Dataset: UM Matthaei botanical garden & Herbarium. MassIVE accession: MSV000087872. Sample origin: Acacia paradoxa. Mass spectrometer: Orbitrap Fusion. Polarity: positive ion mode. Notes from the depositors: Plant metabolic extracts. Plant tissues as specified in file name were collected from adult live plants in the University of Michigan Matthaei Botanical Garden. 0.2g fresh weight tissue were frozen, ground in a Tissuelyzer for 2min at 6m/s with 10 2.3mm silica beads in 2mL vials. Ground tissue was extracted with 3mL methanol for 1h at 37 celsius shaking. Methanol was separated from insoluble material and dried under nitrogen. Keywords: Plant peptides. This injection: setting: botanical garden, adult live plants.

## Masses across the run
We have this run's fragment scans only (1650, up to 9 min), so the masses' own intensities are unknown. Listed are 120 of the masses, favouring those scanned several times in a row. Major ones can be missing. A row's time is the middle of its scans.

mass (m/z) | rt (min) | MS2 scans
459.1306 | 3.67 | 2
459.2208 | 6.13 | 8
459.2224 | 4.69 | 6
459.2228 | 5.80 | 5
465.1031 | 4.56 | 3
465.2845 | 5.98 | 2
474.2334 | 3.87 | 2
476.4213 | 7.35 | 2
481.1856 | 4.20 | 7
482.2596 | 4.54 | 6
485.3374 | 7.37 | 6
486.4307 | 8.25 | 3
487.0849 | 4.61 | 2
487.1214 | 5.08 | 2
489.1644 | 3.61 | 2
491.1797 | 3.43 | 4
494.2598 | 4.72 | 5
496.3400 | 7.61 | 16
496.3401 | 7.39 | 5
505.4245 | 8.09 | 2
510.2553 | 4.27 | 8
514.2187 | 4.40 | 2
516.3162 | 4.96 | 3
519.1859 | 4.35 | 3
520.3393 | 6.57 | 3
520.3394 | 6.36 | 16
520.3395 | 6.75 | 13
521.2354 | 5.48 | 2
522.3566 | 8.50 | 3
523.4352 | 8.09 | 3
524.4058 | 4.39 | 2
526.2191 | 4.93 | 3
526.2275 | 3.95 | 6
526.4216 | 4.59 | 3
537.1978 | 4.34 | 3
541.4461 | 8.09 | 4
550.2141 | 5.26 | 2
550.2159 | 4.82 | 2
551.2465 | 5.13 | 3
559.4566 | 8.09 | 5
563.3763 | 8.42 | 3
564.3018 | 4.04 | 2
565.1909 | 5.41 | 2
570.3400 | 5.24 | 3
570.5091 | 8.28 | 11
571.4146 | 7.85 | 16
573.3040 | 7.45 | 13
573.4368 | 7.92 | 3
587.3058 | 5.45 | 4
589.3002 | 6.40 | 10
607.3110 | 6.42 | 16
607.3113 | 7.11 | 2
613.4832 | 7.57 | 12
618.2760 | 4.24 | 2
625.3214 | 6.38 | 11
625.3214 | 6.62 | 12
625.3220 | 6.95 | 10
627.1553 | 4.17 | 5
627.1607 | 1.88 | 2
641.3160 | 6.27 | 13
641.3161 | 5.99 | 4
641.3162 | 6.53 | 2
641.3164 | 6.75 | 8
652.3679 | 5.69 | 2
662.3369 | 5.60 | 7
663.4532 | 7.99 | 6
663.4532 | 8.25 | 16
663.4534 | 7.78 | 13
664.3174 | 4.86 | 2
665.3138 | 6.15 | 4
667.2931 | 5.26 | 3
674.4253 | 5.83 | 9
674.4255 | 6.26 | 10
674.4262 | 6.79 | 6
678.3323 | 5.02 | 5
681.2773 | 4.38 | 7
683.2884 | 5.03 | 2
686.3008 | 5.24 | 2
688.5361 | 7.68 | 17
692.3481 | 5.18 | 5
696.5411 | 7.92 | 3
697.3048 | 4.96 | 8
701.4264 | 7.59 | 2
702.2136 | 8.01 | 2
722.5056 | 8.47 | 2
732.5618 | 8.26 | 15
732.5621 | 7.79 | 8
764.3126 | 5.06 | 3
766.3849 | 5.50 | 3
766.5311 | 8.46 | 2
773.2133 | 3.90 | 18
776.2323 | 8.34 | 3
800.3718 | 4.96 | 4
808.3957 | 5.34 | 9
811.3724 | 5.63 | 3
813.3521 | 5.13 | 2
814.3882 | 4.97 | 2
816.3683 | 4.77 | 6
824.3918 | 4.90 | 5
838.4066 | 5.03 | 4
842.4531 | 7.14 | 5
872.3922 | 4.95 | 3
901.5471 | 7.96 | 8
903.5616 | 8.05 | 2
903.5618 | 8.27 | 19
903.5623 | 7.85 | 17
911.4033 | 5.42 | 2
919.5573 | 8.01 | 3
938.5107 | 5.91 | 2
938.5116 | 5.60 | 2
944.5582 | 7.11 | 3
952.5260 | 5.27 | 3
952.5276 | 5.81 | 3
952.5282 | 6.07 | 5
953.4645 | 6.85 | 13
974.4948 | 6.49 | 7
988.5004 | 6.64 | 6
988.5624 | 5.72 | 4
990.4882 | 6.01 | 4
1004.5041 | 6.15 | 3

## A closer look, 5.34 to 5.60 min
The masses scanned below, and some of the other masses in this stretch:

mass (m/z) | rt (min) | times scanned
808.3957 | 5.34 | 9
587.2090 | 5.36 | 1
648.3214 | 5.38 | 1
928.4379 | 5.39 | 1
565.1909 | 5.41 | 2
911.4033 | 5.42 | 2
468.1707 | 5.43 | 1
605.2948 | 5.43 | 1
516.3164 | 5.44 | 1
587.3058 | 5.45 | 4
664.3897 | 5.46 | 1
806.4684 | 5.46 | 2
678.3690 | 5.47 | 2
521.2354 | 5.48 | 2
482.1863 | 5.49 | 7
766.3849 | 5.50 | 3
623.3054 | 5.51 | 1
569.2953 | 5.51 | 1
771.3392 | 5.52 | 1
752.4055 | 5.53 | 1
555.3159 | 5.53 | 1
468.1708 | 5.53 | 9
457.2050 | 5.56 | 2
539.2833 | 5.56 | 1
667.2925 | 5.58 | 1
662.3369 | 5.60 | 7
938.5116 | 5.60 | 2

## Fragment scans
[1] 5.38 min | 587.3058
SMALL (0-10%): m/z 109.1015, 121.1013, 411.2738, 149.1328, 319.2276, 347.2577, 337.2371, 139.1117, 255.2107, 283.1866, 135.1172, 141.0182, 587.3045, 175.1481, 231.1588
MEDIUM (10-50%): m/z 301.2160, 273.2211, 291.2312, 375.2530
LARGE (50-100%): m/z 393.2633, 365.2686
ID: Tentative composition C29H47O12+. Estimated probability 0.87.
Fragment ions: 587.3045 = C29H47O12+ (precursor); 411.2738 = C23H39O6+; 393.2633 = C23H37O5+; 375.2530 = C23H35O4+; 365.2686 = C22H37O4+; 347.2577 = C22H35O3+; 337.2371 = C20H33O4+; 319.2276 = C20H31O3+; 301.2160 = C20H29O2+; 291.2312 = C19H31O2+; 273.2211 = C19H29O+; 255.2107 = C19H27+; 149.1328 = C11H17+; 139.1117 = C9H15O+; 109.1015 = C8H13+

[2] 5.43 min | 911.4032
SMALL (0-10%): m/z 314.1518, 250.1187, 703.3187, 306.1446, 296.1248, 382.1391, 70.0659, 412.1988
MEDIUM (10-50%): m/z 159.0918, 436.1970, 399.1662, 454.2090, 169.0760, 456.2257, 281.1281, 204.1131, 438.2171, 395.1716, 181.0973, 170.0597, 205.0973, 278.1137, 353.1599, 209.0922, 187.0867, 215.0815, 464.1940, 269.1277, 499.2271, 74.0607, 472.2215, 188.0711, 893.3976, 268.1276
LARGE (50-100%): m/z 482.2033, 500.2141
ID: Tentative composition C45H55N10O11+. Estimated probability 0.63.
Fragment ions: 893.3976 = C45H53N10O10+ (H2O lost); 314.1518 = C17H20N3O3+; 278.1137 = C13H16N3O4+; 250.1187 = C12H16N3O3+; 215.0815 = C12H11N2O2+; 209.0922 = C10H13N2O3+; 205.0973 = C11H13N2O2+; 204.1131 = C11H14N3O+; 188.0711 = C11H10NO2+; 187.0867 = C11H11N2O+; 181.0973 = C9H13N2O2+; 170.0597 = C11H8NO+; 169.0760 = C11H9N2+; 159.0918 = C10H11N2+; 74.0607 = C3H8NO+; 70.0659 = C4H8N+

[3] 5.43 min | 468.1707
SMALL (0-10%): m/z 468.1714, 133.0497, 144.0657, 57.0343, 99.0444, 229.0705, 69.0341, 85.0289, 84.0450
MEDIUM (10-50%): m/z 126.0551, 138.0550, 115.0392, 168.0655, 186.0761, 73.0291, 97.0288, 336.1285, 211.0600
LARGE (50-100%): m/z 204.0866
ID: Ion formula C18H30NO13+; adduct and structure open. Estimated probability 0.97. Likely class: Organooxygen compounds.
Fragment ions: 468.1714 = C18H30NO13+ (precursor); 336.1285 = C13H22NO9+; 211.0600 = C10H11O5+; 204.0866 = C8H14NO5+; 186.0761 = C8H12NO4+; 168.0655 = C8H10NO3+; 138.0550 = C7H8NO2+; 133.0497 = C5H9O4+; 126.0551 = C6H8NO2+; 115.0392 = C5H7O3+; 97.0288 = C5H5O2+; 73.0291 = C3H5O2+

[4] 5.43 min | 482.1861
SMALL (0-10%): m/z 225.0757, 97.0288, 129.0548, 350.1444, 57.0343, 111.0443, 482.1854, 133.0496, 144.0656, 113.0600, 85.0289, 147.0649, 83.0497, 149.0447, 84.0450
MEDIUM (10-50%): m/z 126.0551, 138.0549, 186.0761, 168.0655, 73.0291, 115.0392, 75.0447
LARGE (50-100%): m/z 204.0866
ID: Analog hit: Glycan Le-A Trisaccharide | CC(=O)NC1C(O)OC(CO)C(OC2OC(C)C(O)C(O)C2O)C1OC1OC(CO)C(O)C(O)C1O | [M+H-H2O]+ | delta -30.0106 | -CH2O. (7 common, 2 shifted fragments) That gives C19H32NO13+. The formula is firmer than the structure.
Fragment ions: 482.1854 = C19H32NO13+ (precursor); 204.0866 = C8H14NO5+; 186.0761 = C8H12NO4+; 168.0655 = C8H10NO3+; 144.0656 = C6H10NO3+; 138.0549 = C7H8NO2+; 126.0551 = C6H8NO2+; 115.0392 = C5H7O3+; 111.0443 = C6H7O2+; 97.0288 = C5H5O2+

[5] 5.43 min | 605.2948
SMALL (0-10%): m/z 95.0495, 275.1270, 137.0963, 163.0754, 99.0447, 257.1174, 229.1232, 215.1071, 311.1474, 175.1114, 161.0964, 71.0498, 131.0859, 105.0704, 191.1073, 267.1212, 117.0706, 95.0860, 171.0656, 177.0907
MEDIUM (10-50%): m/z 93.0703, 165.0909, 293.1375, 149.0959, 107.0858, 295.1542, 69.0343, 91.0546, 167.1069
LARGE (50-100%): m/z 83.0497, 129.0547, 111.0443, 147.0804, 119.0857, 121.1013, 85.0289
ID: Ion formula C32H45O11+; adduct and structure open. Estimated probability 0.93.
Fragment ions: 295.1542 = C16H23O5+; 257.1174 = C16H17O3+; 229.1232 = C15H17O2+; 215.1071 = C14H15O2+; 191.1073 = C12H15O2+; 177.0907 = C11H13O2+; 175.1114 = C12H15O+; 171.0656 = C8H11O4+; 167.1069 = C10H15O2+; 165.0909 = C10H13O2+; 163.0754 = C10H11O2+; 161.0964 = C11H13O+; 149.0959 = C10H13O+; 147.0804 = C10H11O+; 137.0963 = C9H13O+; 131.0859 = C10H11+; 129.0547 = C6H9O3+; 119.0857 = C9H11+; 117.0706 = C9H9+; 111.0443 = C6H7O2+; 107.0858 = C8H11+; 105.0704 = C8H9+; 99.0447 = C5H7O2+; 95.0860 = C7H11+; 95.0495 = C6H7O+; 93.0703 = C7H9+; 91.0546 = C7H7+; 85.0289 = C4H5O2+; 83.0497 = C5H7O+; 71.0498 = C4H7O+; 69.0343 = C4H5O+

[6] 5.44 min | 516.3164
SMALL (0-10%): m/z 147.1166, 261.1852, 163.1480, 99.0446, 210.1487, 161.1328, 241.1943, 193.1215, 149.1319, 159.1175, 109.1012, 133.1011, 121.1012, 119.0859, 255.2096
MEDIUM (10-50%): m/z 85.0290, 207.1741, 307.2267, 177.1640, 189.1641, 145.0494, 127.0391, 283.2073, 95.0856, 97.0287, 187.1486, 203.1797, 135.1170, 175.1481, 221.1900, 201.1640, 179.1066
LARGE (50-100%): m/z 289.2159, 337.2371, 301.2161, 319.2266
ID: C26H46NO9+; most likely C26H42O9 as [M+NH4]+. No structure assigned. Estimated probability 0.96.
Fragment ions: 337.2371 = C20H33O4+; 319.2266 = C20H31O3+; 307.2267 = C19H31O3+; 289.2159 = C19H29O2+; 283.2073 = C20H27O+; 261.1852 = C17H25O2+; 221.1900 = C15H25O+; 210.1487 = C12H20NO2+; 207.1741 = C14H23O+; 203.1797 = C15H23+; 201.1640 = C15H21+; 189.1641 = C14H21+; 187.1486 = C14H19+; 179.1066 = C11H15O2+; 177.1640 = C13H21+; 175.1481 = C13H19+; 163.1480 = C12H19+; 161.1328 = C12H17+; 159.1175 = C12H15+; 149.1319 = C11H17+; 147.1166 = C11H15+; 145.0494 = C6H9O4+; 135.1170 = C10H15+; 133.1011 = C10H13+; 127.0391 = C6H7O3+; 119.0859 = C9H11+; 109.1012 = C8H13+; 99.0446 = C5H7O2+; 97.0287 = C5H5O2+; 95.0856 = C7H11+; 85.0290 = C4H5O2+

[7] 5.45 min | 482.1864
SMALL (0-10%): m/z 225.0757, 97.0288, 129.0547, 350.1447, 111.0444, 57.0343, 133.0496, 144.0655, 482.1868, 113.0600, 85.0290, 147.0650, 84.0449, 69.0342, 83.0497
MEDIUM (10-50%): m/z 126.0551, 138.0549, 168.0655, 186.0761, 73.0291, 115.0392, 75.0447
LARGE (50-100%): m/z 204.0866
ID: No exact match. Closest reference: Glycan Le-A Trisaccharide, CC(=O)NC1C(O)OC(CO)C(OC2OC(C)C(O)C(O)C2O)C1OC1OC(CO)C(O)C(O)C1O ([M+H-H2O]+ 512.1974), shifted by -30.0106 (-CH2O). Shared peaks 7, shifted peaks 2. Ion formula C19H32NO13+. The link is tentative.
Fragment ions: 482.1868 = C19H32NO13+ (precursor); 204.0866 = C8H14NO5+; 186.0761 = C8H12NO4+; 168.0655 = C8H10NO3+; 144.0655 = C6H10NO3+; 138.0549 = C7H8NO2+; 126.0551 = C6H8NO2+; 115.0392 = C5H7O3+; 111.0444 = C6H7O2+; 97.0288 = C5H5O2+

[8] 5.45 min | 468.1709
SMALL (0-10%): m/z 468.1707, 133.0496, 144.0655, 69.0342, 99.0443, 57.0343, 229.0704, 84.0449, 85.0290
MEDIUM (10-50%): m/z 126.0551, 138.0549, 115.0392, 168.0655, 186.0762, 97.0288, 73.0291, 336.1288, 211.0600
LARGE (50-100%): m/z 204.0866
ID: Ion formula C18H30NO13+; adduct and structure open. Estimated probability 0.97.
Fragment ions: 468.1707 = C18H30NO13+ (precursor); 336.1288 = C13H22NO9+; 211.0600 = C10H11O5+; 204.0866 = C8H14NO5+; 186.0762 = C8H12NO4+; 168.0655 = C8H10NO3+; 138.0549 = C7H8NO2+; 133.0496 = C5H9O4+; 126.0551 = C6H8NO2+; 115.0392 = C5H7O3+; 97.0288 = C5H5O2+; 73.0291 = C3H5O2+

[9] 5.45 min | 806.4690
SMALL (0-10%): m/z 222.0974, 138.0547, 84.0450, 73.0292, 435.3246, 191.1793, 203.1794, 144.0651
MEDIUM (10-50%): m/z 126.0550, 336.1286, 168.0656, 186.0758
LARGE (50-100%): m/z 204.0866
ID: Ion formula C43H68NO13+; adduct and structure open. Estimated probability 0.96.
Fragment ions: 336.1286 = C13H22NO9+; 222.0974 = C8H16NO6+; 204.0866 = C8H14NO5+; 186.0758 = C8H12NO4+; 168.0656 = C8H10NO3+; 138.0547 = C7H8NO2+; 126.0550 = C6H8NO2+

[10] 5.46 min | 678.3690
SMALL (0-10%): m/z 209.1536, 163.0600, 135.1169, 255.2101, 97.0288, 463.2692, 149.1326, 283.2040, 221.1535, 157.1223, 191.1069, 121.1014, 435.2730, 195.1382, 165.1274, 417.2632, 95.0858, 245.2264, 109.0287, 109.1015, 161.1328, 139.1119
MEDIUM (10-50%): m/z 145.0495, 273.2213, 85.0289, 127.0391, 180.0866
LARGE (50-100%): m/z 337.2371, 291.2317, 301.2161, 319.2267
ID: C32H56NO14+; most likely C32H52O14 as [M+NH4]+. No structure assigned. Estimated probability 0.99.
Fragment ions: 337.2371 = C20H33O4+; 319.2267 = C20H31O3+; 301.2161 = C20H29O2+; 291.2317 = C19H31O2+; 273.2213 = C19H29O+; 255.2101 = C19H27+; 221.1535 = C14H21O2+; 209.1536 = C13H21O2+; 191.1069 = C12H15O2+; 180.0866 = C6H14NO5+; 163.0600 = C6H11O5+; 157.1223 = C9H17O2+; 149.1326 = C11H17+; 145.0495 = C6H9O4+; 135.1169 = C10H15+; 127.0391 = C6H7O3+; 97.0288 = C5H5O2+; 85.0289 = C4H5O2+

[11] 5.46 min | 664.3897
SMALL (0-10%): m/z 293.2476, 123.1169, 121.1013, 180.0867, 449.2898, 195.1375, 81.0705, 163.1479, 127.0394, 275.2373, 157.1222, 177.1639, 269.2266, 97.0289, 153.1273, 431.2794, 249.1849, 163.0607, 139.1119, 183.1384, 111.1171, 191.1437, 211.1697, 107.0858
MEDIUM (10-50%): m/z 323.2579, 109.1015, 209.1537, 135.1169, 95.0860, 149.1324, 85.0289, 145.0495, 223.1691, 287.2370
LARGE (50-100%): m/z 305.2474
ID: C32H58NO13+; most likely C32H54O13 as [M+NH4]+. No structure assigned. Estimated probability 0.81.
Possible structures for C32H54O13 [M+NH4]+ (probability): Kaurane-glup-glup, CC1(C)C(OC2OC(CO)C(O)C(O)C2O)CCC2(C)C3CCC4CC3(CCC12)CC4(O)COC1OC(CO)C(O)C(O)C1O 10%; none of these 90%
Fragment ions: 323.2579 = C20H35O3+; 305.2474 = C20H33O2+; 293.2476 = C19H33O2+; 287.2370 = C20H31O+; 223.1691 = C14H23O2+; 209.1537 = C13H21O2+; 195.1375 = C12H19O2+; 180.0867 = C6H14NO5+; 163.1479 = C12H19+; 149.1324 = C11H17+; 145.0495 = C6H9O4+; 135.1169 = C10H15+; 127.0394 = C6H7O3+; 123.1169 = C9H15+; 109.1015 = C8H13+; 95.0860 = C7H11+; 85.0289 = C4H5O2+; 81.0705 = C6H9+

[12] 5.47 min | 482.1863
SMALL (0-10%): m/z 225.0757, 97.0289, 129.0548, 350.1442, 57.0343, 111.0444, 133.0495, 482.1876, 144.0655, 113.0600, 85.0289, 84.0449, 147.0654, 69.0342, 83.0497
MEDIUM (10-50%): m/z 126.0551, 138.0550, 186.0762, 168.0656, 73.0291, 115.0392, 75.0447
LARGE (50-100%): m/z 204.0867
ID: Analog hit: Glycan Le-A Trisaccharide | CC(=O)NC1C(O)OC(CO)C(OC2OC(C)C(O)C(O)C2O)C1OC1OC(CO)C(O)C(O)C1O | [M+H-H2O]+ | delta -30.0106 | -CH2O. 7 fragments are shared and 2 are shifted. Ion formula C19H32NO13+. The formula is firmer than the structure.
Fragment ions: 482.1876 = C19H32NO13+ (precursor); 204.0867 = C8H14NO5+; 186.0762 = C8H12NO4+; 168.0656 = C8H10NO3+; 144.0655 = C6H10NO3+; 138.0550 = C7H8NO2+; 126.0551 = C6H8NO2+; 115.0392 = C5H7O3+; 111.0444 = C6H7O2+; 97.0289 = C5H5O2+

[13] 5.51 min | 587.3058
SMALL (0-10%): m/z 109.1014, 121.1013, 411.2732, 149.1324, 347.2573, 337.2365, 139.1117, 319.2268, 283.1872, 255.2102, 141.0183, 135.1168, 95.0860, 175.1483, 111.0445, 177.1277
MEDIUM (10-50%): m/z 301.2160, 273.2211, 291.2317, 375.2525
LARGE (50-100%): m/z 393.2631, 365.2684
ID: Tentative composition C29H47O12+. Estimated probability 0.87.
Fragment ions: 411.2732 = C23H39O6+; 393.2631 = C23H37O5+; 375.2525 = C23H35O4+; 365.2684 = C22H37O4+; 347.2573 = C22H35O3+; 337.2365 = C20H33O4+; 319.2268 = C20H31O3+; 301.2160 = C20H29O2+; 291.2317 = C19H31O2+; 273.2211 = C19H29O+; 255.2102 = C19H27+; 149.1324 = C11H17+; 141.0183 = C6H5O4+; 139.1117 = C9H15O+; 135.1168 = C10H15+; 109.1014 = C8H13+

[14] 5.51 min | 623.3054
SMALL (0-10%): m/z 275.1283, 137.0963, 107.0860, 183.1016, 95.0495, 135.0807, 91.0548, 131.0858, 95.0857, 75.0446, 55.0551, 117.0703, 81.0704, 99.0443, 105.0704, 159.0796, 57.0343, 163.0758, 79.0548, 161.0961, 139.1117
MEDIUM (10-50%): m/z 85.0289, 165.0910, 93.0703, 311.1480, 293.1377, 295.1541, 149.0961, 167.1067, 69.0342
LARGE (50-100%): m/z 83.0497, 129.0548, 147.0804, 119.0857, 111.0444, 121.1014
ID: Ion formula C32H47O12+; adduct and structure open. Estimated probability 0.94.
Fragment ions: 295.1541 = C16H23O5+; 293.1377 = C16H21O5+; 275.1283 = C16H19O4+; 183.1016 = C10H15O3+; 167.1067 = C10H15O2+; 165.0910 = C10H13O2+; 163.0758 = C10H11O2+; 161.0961 = C11H13O+; 149.0961 = C10H13O+; 147.0804 = C10H11O+; 139.1117 = C9H15O+; 137.0963 = C9H13O+; 135.0807 = C9H11O+; 131.0858 = C10H11+; 129.0548 = C6H9O3+; 119.0857 = C9H11+; 117.0703 = C9H9+; 111.0444 = C6H7O2+; 107.0860 = C8H11+; 105.0704 = C8H9+; 99.0443 = C5H7O2+; 95.0857 = C7H11+; 95.0495 = C6H7O+; 93.0703 = C7H9+; 91.0548 = C7H7+; 85.0289 = C4H5O2+; 83.0497 = C5H7O+; 81.0704 = C6H9+; 79.0548 = C6H7+; 75.0446 = C3H7O2+; 69.0342 = C4H5O+; 57.0343 = C3H5O+; 55.0551 = C4H7+

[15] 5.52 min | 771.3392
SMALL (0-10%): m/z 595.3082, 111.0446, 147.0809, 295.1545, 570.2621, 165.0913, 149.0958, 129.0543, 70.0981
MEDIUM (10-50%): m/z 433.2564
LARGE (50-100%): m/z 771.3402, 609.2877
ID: Losses from the precursor: C6H10O5 to 609.2877, C6H8O6 to 595.3082. Small ions: 111.0446 C6H7O2+.

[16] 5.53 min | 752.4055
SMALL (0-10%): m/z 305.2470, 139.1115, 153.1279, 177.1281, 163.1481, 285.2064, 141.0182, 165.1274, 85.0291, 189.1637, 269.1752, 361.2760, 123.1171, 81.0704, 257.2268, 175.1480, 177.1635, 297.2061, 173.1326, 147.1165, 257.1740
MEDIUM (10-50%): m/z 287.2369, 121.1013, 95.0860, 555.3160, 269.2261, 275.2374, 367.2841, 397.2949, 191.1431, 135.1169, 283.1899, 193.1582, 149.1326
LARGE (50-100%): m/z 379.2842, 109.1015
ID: Ranked ion formulas (unconfirmed): C35H62NO16+, score 0.65. If right, neutral C35H58O16, [M+NH4]+. Under C35H62NO16+: peaks explained: 555.3160 C29H47O10+, 397.2949 C23H41O5+, 379.2842 C23H39O4+, 367.2841 C22H39O4+, 361.2760 C23H37O3+, 305.2470 C20H33O2+, 287.2369 C20H31O+, 285.2064 C16H29O4+, 283.1899 C16H27O4+, 275.2374 C19H31O+, 269.2261 C20H29+, 269.1752 C15H25O4+, 193.1582 C13H21O+, 191.1431 C13H19O+, 189.1637 C14H21+, 177.1281 C12H17O+, 165.1274 C11H17O+, 163.1481 C12H19+, 153.1279 C10H17O+, 149.1326 C11H17+, 141.0182 C6H5O4+, 139.1115 C9H15O+, 135.1169 C10H15+, 109.1015 C8H13+, 95.0860 C7H11+, 85.0291 C4H5O2+.

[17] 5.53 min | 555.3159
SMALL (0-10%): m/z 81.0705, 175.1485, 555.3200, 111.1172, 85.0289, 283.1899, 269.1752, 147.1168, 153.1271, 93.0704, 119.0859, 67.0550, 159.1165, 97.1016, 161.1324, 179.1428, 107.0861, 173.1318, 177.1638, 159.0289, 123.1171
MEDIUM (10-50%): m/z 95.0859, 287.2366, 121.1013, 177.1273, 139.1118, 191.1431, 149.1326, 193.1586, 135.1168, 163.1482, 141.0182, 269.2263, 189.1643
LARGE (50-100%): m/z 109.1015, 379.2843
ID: Tentative composition C29H47O10+. Estimated probability 0.81.
Fragment ions: 555.3200 = C29H47O10+ (precursor); 379.2843 = C23H39O4+; 287.2366 = C20H31O+; 283.1899 = C16H27O4+; 269.2263 = C20H29+; 269.1752 = C15H25O4+; 193.1586 = C13H21O+; 191.1431 = C13H19O+; 189.1643 = C14H21+; 177.1273 = C12H17O+; 175.1485 = C13H19+; 163.1482 = C12H19+; 161.1324 = C12H17+; 159.1165 = C12H15+; 153.1271 = C10H17O+; 149.1326 = C11H17+; 147.1168 = C11H15+; 141.0182 = C6H5O4+; 139.1118 = C9H15O+; 135.1168 = C10H15+; 119.0859 = C9H11+; 111.1172 = C8H15+; 109.1015 = C8H13+; 97.1016 = C7H13+; 95.0859 = C7H11+; 93.0704 = C7H9+; 85.0289 = C4H5O2+; 81.0705 = C6H9+; 67.0550 = C5H7+

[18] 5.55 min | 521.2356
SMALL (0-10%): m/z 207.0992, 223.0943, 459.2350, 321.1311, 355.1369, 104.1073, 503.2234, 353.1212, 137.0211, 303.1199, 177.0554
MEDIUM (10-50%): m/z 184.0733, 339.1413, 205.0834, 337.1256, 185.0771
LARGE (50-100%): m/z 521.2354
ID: Ranked ion formulas (unconfirmed): C22H37N2O12+, score 0.23.

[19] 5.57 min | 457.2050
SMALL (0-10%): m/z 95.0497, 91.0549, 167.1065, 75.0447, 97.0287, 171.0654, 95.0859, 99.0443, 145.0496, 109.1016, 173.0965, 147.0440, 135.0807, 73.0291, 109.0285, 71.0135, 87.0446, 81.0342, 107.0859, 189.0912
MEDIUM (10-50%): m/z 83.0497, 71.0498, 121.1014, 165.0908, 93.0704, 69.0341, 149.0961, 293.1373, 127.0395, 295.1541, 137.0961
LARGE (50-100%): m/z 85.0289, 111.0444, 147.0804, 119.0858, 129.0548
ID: Tentative composition C22H33O10+. This ion alone may not settle the call. Estimated probability 0.66.
Fragment ions: 295.1541 = C16H23O5+; 189.0912 = C12H13O2+; 173.0965 = C12H13O+; 171.0654 = C8H11O4+; 167.1065 = C10H15O2+; 165.0908 = C10H13O2+; 149.0961 = C10H13O+; 147.0804 = C10H11O+; 147.0440 = C9H7O2+; 145.0496 = C6H9O4+; 137.0961 = C9H13O+; 135.0807 = C9H11O+; 129.0548 = C6H9O3+; 127.0395 = C6H7O3+; 119.0858 = C9H11+; 111.0444 = C6H7O2+; 109.1016 = C8H13+; 109.0285 = C6H5O2+; 107.0859 = C8H11+; 99.0443 = C5H7O2+; 97.0287 = C5H5O2+; 95.0859 = C7H11+; 95.0497 = C6H7O+; 93.0704 = C7H9+; 91.0549 = C7H7+; 87.0446 = C4H7O2+; 85.0289 = C4H5O2+; 83.0497 = C5H7O+; 81.0342 = C5H5O+; 75.0447 = C3H7O2+; 73.0291 = C3H5O2+; 71.0498 = C4H7O+; 71.0135 = C3H3O2+; 69.0341 = C4H5O+

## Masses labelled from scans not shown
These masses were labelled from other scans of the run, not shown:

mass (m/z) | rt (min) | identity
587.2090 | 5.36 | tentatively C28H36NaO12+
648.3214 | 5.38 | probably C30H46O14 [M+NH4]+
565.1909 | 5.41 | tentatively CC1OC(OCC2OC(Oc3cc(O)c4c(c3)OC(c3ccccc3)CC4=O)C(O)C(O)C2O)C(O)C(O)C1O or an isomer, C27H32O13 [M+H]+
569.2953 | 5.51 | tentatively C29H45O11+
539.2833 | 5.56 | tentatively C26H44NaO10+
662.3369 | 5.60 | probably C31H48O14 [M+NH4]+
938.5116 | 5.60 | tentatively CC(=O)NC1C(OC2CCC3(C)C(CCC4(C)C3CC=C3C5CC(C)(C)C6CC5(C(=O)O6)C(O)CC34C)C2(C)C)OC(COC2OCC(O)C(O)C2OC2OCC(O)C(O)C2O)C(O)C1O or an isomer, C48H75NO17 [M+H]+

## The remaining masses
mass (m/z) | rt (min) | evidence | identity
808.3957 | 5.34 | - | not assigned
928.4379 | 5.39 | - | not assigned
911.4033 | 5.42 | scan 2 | tentatively C45H55N10O11+
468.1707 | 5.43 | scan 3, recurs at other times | C18H30NO13+ (perhaps background, or a peak's tail)
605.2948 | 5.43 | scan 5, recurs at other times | C32H45O11+ (perhaps background, or a peak's tail)
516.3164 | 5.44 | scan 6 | probably C26H42O9 [M+NH4]+
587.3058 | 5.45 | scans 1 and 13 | tentatively C29H47O12+
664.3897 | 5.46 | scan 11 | probably C32H54O13 [M+NH4]+
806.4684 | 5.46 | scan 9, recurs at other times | C43H68NO13+ (perhaps background, or a peak's tail)
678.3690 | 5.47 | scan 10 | probably C32H52O14 [M+NH4]+
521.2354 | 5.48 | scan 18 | not assigned
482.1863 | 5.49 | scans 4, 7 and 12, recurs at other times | C19H32NO13+ (perhaps background, or a peak's tail)
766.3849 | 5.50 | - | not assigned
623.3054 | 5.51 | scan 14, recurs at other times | C32H47O12+ (perhaps background, or a peak's tail)
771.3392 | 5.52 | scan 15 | not assigned
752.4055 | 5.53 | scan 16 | not assigned
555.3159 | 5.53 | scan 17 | tentatively C29H47O10+
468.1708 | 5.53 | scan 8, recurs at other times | C18H30NO13+ (perhaps background, or a peak's tail)
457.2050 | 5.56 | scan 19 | tentatively C22H33O10+
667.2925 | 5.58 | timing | probably [M+Na]+ of the molecule that gives 662.3369 (C31H48O14)

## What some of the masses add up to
- At 5.60 min, 2 masses probably come from one molecule, C31H48O14: 662.3369 [M+NH4]+ and 667.2925 [M+Na]+.